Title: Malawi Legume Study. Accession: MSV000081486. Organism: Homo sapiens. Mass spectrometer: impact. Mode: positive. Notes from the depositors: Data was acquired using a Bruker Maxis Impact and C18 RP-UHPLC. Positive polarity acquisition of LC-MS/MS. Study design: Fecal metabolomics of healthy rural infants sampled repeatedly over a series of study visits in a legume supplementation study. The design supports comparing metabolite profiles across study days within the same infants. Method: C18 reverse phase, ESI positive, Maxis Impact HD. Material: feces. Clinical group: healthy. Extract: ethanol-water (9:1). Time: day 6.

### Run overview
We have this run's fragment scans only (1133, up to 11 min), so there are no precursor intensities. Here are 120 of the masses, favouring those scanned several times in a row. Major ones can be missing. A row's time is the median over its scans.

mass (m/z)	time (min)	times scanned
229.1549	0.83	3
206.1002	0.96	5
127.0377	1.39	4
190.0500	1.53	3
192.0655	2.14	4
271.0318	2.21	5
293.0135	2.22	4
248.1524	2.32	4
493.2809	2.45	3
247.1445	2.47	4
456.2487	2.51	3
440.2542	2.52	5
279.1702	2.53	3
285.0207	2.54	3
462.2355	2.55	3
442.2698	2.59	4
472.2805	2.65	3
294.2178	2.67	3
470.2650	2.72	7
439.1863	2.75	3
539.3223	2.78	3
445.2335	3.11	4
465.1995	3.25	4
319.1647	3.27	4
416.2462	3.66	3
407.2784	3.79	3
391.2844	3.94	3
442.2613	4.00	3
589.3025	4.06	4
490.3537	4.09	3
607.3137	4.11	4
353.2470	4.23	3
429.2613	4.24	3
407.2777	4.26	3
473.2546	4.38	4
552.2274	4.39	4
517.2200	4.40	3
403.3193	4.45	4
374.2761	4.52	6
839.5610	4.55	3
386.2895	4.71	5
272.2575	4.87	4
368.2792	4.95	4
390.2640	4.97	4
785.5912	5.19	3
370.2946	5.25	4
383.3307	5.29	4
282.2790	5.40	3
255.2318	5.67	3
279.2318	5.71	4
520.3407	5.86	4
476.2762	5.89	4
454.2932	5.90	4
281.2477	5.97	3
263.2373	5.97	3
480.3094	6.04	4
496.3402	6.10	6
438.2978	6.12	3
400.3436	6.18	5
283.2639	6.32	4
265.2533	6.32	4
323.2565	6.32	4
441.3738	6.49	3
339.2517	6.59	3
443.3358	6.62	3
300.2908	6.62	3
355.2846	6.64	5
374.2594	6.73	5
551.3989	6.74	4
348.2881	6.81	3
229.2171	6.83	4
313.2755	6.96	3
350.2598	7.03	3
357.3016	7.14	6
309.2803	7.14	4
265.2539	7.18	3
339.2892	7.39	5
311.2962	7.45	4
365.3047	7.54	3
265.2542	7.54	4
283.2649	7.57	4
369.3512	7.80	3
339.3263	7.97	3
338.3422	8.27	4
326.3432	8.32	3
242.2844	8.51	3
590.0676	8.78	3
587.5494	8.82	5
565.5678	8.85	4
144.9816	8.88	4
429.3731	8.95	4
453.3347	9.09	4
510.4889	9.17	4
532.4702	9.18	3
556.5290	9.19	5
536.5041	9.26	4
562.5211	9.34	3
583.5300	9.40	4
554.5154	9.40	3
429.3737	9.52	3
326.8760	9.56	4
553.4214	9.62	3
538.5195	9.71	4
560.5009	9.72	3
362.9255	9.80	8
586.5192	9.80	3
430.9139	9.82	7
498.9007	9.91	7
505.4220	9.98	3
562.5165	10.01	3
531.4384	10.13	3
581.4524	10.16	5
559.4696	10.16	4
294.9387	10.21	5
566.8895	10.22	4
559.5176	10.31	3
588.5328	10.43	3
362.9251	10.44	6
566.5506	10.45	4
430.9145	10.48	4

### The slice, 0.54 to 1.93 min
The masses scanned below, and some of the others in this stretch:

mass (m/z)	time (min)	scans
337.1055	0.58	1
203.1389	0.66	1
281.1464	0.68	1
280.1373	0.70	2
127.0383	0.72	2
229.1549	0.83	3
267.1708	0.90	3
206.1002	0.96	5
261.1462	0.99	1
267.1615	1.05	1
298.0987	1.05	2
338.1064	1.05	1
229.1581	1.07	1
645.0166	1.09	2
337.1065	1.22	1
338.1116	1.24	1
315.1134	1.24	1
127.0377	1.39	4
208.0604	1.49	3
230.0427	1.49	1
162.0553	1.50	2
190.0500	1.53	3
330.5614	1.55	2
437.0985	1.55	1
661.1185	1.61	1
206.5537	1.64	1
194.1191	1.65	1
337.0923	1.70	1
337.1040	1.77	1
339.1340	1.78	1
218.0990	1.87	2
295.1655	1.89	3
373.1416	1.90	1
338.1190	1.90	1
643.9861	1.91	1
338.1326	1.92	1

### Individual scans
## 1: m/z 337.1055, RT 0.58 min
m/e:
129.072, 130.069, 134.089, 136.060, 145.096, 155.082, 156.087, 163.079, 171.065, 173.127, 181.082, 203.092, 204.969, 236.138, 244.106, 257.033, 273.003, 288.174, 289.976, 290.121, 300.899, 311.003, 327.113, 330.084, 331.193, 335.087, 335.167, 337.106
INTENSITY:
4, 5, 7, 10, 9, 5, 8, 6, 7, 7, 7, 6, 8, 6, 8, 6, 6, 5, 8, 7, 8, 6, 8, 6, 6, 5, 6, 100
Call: Composition C18H18NaO5+; not identified further. This ion alone may not settle the call.

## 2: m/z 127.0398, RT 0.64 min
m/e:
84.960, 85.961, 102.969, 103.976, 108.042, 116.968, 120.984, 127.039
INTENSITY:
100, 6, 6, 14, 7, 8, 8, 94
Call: Reads as inorganic or metal-containing ion.

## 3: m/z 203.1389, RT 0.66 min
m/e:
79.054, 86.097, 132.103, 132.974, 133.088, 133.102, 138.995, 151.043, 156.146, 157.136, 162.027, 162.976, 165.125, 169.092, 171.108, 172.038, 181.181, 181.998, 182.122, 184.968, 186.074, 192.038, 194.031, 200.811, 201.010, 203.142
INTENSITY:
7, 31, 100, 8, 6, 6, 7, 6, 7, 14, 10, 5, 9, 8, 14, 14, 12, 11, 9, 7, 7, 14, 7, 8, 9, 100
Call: Low-mass fragments fit 132.103 C6H14NO2+, 86.097 C5H12N+. Tentative formulas, best first: C9H19N2O3+ 0.37. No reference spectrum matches.

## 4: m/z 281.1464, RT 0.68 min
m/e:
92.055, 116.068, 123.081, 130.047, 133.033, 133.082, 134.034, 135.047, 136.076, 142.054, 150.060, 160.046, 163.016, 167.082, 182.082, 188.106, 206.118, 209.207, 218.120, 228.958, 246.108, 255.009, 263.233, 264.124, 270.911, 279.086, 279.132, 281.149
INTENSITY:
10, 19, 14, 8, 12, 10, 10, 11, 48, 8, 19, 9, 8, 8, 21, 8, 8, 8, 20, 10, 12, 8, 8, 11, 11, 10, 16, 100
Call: Precursor loses H2O + NH3 to 246.108. Formula: undetermined. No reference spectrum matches.

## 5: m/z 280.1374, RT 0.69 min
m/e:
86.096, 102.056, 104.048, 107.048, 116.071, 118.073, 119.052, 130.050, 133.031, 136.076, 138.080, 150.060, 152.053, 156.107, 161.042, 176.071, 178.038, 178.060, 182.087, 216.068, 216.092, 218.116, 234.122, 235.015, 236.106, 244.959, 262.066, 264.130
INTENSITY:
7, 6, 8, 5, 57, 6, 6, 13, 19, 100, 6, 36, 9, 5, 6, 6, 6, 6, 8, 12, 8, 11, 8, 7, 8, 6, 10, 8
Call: Low-mass fragments fit 116.071 C5H10NO2+, 102.056 C4H8NO2+, 86.096 C5H12N+. Formula: undetermined. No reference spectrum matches.

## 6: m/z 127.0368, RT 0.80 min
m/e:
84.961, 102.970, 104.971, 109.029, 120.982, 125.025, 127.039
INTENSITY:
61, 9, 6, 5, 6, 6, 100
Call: Reads as inorganic or metal-containing ion.

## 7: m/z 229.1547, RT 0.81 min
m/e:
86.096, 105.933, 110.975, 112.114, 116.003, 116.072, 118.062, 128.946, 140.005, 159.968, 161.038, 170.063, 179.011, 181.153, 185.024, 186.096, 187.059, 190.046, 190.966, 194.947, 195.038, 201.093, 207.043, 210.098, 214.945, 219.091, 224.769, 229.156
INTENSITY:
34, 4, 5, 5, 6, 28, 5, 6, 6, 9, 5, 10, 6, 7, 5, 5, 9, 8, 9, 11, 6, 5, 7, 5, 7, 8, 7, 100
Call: Tentative composition C11H21N2O3+.

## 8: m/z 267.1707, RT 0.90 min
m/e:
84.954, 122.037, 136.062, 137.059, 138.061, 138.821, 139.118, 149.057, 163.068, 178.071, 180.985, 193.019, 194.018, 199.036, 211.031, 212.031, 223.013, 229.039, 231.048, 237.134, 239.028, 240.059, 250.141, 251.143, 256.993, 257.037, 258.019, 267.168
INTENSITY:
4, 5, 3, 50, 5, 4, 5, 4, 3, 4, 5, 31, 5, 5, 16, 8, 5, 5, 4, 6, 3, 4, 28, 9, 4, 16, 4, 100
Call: Tentative composition C14H23N2O3+.

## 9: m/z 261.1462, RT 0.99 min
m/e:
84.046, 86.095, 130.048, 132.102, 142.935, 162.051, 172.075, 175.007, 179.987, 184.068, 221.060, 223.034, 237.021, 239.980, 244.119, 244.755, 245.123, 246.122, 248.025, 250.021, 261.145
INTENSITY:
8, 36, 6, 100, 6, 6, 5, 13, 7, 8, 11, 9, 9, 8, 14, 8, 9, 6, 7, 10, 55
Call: C11H21N2O5+; most likely C11H20N2O5 as [M+H]+. No structure assigned.
Fragment ions:
261.145 = C11H21N2O5+ (precursor)
244.119 = C11H18NO5+ (NH3 lost)
172.075 = C11H10NO+
132.102 = C6H14NO2+ (C5H7NO3 lost)
84.046 = C4H6NO+ (C7H15NO4 lost)
Structure candidates for C11H20N2O5 [M+H]+, most likely first:
gamma-Glutamylleucine, CC(C)CC(NC(=O)CCC(N)C(=O)O)C(=O)O: 44%
gamma-Glu-Ile, CCC(C)C(NC(=O)CCC(N)C(=O)O)C(=O)O: 18%
2-[[(4S)-4-amino-4-carboxybutanoyl]amino]hexanoic acid, CCCCC(NC(=O)CCC(N)C(=O)O)C(=O)O: 5%
not listed: 33%

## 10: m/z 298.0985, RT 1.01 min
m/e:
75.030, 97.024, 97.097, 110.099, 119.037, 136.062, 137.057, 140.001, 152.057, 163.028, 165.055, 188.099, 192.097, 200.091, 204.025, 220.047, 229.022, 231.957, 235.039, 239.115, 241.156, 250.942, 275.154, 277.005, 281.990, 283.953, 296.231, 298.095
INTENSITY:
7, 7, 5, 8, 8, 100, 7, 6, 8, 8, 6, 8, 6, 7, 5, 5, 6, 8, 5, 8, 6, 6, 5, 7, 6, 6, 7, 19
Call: Tentatively 5'-methylthioadenosine, CSCC1OC(n2cnc3c(N)ncnc32)C(O)C1O or a related isomer (C11H15N5O3S, [M+H]+). Class: 5'-deoxyribonucleosides.
Fragment ions:
298.095 = C11H16N5O3S+ (precursor)
239.115 = C10H15N4O3+ (CHNS lost)
220.047 = C8H6N5O3+
152.057 = C5H6N5O+ (C6H10O2S lost)
136.062 = C5H6N5+ (C6H10O3S lost)
Structure candidates for C11H15N5O3S [M+H]+, most likely first:
5'-methylthioadenosine, CSCC1OC(n2cnc3c(N)ncnc32)C(O)C1O: 26%
CSC1C(O)C(CO)OC1n1cnc2c(N)ncnc21: 5%
not listed: 69%

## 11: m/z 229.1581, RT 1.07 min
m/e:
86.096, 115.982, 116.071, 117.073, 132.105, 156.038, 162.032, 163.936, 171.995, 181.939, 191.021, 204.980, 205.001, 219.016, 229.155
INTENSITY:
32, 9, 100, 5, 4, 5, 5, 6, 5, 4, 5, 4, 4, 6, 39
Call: Formula: undetermined. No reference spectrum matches.

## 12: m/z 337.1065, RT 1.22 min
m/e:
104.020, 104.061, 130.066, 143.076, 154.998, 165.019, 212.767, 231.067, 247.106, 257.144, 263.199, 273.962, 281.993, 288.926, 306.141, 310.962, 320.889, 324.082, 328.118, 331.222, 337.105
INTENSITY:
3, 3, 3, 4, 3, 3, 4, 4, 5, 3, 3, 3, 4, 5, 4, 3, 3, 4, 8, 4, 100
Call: Tentative composition C18H18NaO5+. This ion alone may not settle the call.

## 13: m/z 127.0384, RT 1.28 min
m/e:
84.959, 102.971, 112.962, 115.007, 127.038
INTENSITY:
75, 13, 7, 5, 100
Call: Tentative composition C6H7O3+. This scan alone may not settle the call.

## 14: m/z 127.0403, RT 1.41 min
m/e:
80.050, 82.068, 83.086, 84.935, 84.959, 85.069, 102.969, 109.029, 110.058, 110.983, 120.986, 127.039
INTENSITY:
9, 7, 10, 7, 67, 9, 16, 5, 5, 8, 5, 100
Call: Composition C6H7O3+; not identified further. This scan alone may not settle the call.

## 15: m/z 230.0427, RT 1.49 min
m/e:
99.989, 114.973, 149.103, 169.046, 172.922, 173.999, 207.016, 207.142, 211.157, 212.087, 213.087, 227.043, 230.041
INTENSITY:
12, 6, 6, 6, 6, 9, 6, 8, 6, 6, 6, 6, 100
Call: Composition C10H9NNaO4+; not identified further. This ion alone may not settle the call.

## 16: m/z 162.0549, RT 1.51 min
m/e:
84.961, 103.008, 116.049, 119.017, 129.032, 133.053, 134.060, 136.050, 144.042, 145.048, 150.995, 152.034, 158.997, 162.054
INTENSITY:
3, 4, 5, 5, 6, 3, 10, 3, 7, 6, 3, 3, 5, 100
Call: Composition C9H8NO2+; not identified further. May be an in-source fragment.

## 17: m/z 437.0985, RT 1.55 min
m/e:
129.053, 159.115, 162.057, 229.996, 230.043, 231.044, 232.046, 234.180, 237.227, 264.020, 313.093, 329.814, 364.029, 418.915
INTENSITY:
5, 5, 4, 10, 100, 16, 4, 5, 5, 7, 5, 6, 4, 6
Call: Tentative composition C20H18N2NaO8+. This scan alone may not settle the call.
Fragment ions:
230.043 = C10H9NNaO4+
129.053 = C4H10NaO3+

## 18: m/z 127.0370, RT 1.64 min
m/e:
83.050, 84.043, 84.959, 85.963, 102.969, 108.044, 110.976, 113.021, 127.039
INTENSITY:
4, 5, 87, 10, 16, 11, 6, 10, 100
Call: Reads as inorganic or metal-containing ion.

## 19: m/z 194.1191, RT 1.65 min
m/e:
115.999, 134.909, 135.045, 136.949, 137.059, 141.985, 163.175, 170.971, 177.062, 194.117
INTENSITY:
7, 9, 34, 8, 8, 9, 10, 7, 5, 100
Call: Composition C11H16NO2+; not identified further. This scan alone may not settle the call.

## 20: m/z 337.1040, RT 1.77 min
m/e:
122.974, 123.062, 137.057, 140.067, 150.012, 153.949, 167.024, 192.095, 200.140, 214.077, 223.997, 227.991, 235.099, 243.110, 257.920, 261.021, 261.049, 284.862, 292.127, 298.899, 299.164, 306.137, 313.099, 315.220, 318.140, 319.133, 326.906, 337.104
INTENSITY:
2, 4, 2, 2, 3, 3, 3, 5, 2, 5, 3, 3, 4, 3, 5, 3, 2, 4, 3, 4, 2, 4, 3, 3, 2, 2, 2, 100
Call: Composition C18H18NaO5+; not identified further. This ion alone may not settle the call.

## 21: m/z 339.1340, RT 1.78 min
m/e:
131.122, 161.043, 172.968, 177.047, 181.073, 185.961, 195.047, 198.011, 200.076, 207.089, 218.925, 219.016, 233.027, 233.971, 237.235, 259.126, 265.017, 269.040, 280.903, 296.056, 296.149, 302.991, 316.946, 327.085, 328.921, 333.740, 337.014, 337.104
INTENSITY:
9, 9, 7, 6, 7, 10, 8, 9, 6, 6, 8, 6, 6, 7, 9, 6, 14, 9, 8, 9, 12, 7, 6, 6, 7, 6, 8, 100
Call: Tentative composition C17H20N2NaO4+. This ion alone may not settle the call. Some main peaks are unassigned, so the spectrum may be mixed.

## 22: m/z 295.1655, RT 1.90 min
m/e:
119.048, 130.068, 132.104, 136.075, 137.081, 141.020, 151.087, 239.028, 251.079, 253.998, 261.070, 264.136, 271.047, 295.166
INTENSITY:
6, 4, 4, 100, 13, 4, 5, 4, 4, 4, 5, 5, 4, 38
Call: Tentatively H-Tyr-Leu-OH, CC(C)CC(NC(=O)C(N)Cc1ccc(O)cc1)C(=O)O or a related isomer (C15H22N2O4, [M+H]+).
Fragment ions:
295.166 = C15H23N2O4+ (precursor)
151.087 = C8H11N2O+ (C7H12O3 lost)
136.075 = C8H10NO+ (C7H13NO3 lost)
119.048 = C8H7O+ (C7H16N2O3 lost)

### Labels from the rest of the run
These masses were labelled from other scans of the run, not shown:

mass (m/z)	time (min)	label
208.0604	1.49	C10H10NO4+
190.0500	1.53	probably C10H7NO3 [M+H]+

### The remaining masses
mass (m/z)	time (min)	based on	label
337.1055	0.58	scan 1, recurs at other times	probably C18H18NaO5+ (perhaps background, or a peak's tail)
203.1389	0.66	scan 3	no label
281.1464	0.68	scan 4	no label
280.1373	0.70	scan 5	no label
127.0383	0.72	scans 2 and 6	probably an inorganic or metal-containing ion
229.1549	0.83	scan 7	tentatively C11H21N2O3+
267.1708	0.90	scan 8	tentatively C14H23N2O3+
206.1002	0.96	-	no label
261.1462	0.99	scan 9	probably C11H20N2O5 [M+H]+
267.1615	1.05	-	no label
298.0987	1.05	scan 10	tentatively 5'-methylthioadenosine or an isomer, C11H15N5O3S [M+H]+
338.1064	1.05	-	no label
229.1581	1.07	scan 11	no label
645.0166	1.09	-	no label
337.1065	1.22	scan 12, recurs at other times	tentatively C18H18NaO5+ (perhaps background, or a peak's tail)
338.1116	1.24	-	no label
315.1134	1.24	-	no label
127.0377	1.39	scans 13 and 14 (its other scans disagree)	tentatively C6H7O3+
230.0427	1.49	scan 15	probably C10H9NNaO4+
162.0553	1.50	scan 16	probably C9H8NO2+
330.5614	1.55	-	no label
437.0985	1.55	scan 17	tentatively C20H18N2NaO8+
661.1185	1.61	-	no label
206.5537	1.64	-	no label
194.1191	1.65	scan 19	probably C11H16NO2+
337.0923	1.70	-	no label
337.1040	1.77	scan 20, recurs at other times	probably C18H18NaO5+ (perhaps background, or a peak's tail)
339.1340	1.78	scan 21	tentatively C17H20N2NaO4+ (the spectrum may be mixed)
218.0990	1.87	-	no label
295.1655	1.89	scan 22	tentatively H-Tyr-Leu-OH or an isomer, C15H22N2O4 [M+H]+
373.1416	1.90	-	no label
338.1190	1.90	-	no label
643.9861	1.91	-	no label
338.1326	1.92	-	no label